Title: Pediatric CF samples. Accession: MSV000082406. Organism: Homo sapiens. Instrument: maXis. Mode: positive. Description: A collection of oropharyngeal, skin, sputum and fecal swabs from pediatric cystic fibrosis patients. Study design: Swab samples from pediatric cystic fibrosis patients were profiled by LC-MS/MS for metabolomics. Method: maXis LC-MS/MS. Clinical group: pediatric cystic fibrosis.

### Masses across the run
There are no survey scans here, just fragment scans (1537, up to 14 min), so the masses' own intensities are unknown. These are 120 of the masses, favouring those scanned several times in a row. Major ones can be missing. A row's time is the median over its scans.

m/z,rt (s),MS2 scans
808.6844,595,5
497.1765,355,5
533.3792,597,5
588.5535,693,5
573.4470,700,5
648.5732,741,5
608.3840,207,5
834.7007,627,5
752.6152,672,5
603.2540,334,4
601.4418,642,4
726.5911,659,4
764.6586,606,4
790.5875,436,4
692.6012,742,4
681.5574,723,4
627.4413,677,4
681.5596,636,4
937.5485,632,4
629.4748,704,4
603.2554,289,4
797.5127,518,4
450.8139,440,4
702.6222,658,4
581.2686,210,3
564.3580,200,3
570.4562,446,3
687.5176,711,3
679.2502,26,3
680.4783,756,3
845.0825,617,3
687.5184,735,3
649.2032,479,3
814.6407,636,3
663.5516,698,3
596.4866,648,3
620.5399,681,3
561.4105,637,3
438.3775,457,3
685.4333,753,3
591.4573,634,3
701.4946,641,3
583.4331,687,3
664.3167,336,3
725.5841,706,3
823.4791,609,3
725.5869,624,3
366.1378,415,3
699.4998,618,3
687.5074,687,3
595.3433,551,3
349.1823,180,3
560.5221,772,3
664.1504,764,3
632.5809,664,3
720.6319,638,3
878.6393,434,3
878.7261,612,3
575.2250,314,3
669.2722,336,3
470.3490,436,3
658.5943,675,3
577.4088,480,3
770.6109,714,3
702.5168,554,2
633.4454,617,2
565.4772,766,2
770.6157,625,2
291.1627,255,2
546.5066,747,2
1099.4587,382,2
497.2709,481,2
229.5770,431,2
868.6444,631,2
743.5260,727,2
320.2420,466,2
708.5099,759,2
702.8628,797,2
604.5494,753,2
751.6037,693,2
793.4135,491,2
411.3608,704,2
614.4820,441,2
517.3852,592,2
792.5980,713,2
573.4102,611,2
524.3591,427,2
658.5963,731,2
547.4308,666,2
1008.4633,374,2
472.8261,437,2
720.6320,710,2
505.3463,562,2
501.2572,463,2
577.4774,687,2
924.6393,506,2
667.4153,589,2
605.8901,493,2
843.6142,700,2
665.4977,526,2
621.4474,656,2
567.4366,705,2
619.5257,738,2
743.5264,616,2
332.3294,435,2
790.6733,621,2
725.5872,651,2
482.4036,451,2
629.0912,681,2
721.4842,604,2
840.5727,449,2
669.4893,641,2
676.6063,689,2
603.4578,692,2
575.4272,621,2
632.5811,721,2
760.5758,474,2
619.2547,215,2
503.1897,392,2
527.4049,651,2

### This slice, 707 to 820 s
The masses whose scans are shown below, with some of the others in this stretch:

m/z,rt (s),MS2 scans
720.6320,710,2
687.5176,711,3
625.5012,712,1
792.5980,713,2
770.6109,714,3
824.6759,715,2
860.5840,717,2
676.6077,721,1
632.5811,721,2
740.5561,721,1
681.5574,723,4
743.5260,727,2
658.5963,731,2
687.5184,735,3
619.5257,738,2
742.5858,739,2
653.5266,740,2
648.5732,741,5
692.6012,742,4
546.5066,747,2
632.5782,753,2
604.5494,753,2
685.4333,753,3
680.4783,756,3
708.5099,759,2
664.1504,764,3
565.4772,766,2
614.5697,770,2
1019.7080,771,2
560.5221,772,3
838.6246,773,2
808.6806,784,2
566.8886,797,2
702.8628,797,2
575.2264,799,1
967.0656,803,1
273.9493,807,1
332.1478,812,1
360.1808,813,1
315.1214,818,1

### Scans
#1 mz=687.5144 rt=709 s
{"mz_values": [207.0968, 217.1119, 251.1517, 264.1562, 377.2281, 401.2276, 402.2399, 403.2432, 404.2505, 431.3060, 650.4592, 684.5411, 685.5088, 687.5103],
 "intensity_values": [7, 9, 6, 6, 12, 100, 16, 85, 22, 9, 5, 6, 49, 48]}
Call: Tentative composition C40H72NaO7+. This ion alone may not settle the call. Estimated probability 0.57.
Annotated peaks: 377.2281: C20H34NaO5+; 401.2276: C22H34NaO5+; 403.2432: C22H36NaO5+; 404.2505: C22H37NaO5+•; 687.5103: precursor

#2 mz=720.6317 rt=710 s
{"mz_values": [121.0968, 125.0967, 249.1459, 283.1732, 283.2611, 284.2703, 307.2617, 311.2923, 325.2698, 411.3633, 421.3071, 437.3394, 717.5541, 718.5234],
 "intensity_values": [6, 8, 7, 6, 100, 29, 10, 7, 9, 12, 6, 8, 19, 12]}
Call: Small ions: 121.0968 C4H13N2O2+. No formula scored well. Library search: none.

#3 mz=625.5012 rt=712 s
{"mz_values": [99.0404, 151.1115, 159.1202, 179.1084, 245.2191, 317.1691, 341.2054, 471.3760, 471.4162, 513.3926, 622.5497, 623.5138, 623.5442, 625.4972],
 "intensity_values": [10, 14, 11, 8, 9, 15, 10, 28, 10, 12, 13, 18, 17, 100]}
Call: Small ions: 151.1115 C10H15O+. No formula scored well. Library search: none.

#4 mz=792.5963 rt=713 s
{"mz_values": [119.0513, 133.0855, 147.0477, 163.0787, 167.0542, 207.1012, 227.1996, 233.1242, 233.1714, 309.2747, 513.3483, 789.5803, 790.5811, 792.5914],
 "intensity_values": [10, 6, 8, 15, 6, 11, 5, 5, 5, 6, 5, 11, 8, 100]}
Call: Tentative composition C44H83NNaO9+. This ion alone may not settle the call.

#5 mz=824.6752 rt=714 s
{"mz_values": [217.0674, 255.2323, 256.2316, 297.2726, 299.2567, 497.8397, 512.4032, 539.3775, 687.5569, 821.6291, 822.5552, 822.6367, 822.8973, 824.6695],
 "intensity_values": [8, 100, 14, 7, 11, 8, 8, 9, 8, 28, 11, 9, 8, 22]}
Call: No formula scored well. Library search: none.

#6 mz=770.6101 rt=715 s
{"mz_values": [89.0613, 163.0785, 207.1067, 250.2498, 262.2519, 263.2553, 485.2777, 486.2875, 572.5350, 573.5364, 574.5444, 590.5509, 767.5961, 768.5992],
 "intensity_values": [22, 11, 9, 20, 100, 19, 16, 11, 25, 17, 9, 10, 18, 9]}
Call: Likely formula C44H83NO9 ([M+H]+, ion C44H84NO9+). Estimated probability 0.87. Class: Sphingolipids.
Annotated peaks: 262.2519: C18H32N+; 573.5364: C42H69+; 590.5509: C38H72NO3+

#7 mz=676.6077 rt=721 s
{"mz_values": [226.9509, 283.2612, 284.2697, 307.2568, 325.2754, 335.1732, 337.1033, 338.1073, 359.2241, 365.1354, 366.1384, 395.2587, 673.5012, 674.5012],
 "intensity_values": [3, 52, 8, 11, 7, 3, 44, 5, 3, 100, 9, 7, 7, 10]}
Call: Tentative composition C39H82NO7+.

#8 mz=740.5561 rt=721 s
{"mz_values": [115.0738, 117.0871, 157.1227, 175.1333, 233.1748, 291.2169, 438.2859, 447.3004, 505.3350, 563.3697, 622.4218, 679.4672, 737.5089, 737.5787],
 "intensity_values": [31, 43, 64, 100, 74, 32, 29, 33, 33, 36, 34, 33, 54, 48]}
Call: Small ions: 157.1227 C9H17O2+. No formula scored well. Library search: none.

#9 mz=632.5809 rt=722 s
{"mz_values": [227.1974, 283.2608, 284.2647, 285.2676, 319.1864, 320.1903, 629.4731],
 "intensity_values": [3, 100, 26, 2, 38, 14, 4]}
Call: Tentative composition C37H78NO6+. A better scan would help confirm this.

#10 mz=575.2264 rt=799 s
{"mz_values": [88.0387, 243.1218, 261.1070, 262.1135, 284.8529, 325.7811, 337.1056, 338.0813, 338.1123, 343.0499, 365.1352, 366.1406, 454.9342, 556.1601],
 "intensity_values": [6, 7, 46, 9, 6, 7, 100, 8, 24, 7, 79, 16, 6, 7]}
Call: Tentative composition C31H36NaO9+. A better scan would help confirm this. Estimated probability 0.68.
Annotated peaks: 243.1218: C12H19O5+; 337.1056: C20H17O5+; 365.1352: C20H22NaO5+

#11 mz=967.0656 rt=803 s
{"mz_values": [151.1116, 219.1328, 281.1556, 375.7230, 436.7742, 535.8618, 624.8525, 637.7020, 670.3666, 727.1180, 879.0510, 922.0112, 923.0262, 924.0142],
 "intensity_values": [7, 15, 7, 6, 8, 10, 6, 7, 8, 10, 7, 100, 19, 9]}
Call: Neutral losses: C2H7N to 922.0112. Small ions: 151.1116 C10H15O+. No formula scored well. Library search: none.

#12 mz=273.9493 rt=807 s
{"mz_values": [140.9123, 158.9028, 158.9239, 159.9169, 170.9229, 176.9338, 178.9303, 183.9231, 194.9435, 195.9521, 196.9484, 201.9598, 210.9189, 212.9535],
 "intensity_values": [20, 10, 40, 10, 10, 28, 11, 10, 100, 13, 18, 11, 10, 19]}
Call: Likely inorganic or metal-containing ion. Estimated probability 0.65.

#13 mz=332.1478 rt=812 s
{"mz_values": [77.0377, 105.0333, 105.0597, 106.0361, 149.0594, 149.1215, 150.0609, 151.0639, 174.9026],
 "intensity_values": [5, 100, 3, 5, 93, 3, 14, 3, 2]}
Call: C18H18O5, seen as [M+NH4]+; assigned to Diethylene glycol dibenzoate, O=C(OCCOCCOC(=O)c1ccccc1)c1ccccc1. Estimated probability 0.91. Class: Benzene and substituted derivatives. A better scan would help confirm this.
Structure candidates for C18H18O5 [M+NH4]+, most likely first: Diethylene glycol dibenzoate, O=C(OCCOCCOC(=O)c1ccccc1)c1ccccc1: 91%; none of these: 9%
Annotated peaks: 77.0377: C6H5+ phenyl; 105.0333: C7H5O+ benzoyl; 149.0594: C9H9O2+

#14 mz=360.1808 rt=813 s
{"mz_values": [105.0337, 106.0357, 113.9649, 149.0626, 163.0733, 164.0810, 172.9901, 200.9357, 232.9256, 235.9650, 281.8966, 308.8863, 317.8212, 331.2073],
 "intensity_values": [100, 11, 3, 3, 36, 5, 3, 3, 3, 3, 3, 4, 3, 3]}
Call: Tentative composition C20H26NO5+. Estimated probability 0.63.
Structure candidates for C20H22O5 [M+NH4]+, most likely first: Di(propylene glycol) dibenzoate, CC(COCC(C)OC(=O)c1ccccc1)OC(=O)c1ccccc1: 29%; 2-(2-benzoyloxypropoxy)propyl benzoate, CC(COC(=O)c1ccccc1)OCC(C)OC(=O)c1ccccc1: 19%; 2-(1-benzoyloxypropan-2-yloxy)propyl benzoate, CC(COC(=O)c1ccccc1)OC(C)COC(=O)c1ccccc1: 6%; 3-(3-benzoyloxypropoxy)propyl benzoate, O=C(OCCCOCCCOC(=O)c1ccccc1)c1ccccc1: 4%; none of these: 42%
Annotated peaks: 105.0337: C7H5O+

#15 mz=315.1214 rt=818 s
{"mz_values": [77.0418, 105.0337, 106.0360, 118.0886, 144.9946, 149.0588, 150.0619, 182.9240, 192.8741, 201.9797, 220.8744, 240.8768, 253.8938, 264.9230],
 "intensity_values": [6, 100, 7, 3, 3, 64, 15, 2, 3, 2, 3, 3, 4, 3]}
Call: [M+H]+ of C18H18O5; best candidate, uncertain: Diethylene glycol dibenzoate, O=C(OCCOCCOC(=O)c1ccccc1)c1ccccc1. Estimated probability 0.68. Class: Benzene and substituted derivatives. A better scan would help confirm this.
Structure candidates for C18H18O5 [M+H]+, most likely first: Diethylene glycol dibenzoate, O=C(OCCOCCOC(=O)c1ccccc1)c1ccccc1: 68%; none of these: 32%
Annotated peaks: 105.0337: C7H5O+; 149.0588: C9H9O2+

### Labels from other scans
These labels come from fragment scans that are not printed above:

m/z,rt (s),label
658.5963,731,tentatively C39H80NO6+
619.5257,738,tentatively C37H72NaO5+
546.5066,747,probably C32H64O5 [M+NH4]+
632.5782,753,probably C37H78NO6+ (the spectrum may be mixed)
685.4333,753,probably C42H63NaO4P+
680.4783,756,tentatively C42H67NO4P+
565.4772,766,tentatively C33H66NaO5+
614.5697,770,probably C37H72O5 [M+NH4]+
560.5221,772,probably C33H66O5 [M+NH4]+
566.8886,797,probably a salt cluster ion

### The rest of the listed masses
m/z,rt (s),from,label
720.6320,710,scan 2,no label
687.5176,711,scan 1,tentatively C40H72NaO7+
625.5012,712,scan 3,no label
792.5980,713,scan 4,tentatively C44H83NNaO9+
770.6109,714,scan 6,probably C44H83NO9 [M+H]+
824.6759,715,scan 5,no label
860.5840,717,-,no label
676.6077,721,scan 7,tentatively C39H82NO7+
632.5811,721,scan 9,tentatively C37H78NO6+
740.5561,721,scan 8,no label
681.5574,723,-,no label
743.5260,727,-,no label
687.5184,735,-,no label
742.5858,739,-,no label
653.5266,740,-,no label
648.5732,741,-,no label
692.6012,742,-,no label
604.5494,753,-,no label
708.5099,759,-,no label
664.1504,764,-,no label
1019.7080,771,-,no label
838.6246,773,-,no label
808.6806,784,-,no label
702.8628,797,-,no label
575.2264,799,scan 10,tentatively C31H36NaO9+
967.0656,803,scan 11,no label
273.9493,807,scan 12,probably an inorganic or metal-containing ion
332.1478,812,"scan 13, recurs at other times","likely Diethylene glycol dibenzoate, C18H18O5 [M+NH4]+, usually a lab contaminant (perhaps background, or a peak's tail)"
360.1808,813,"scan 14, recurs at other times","tentatively C20H26NO5+ (perhaps background, or a peak's tail)"
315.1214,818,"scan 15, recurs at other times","tentatively Diethylene glycol dibenzoate, C18H18O5 [M+H]+, usually a lab contaminant (perhaps background, or a peak's tail)"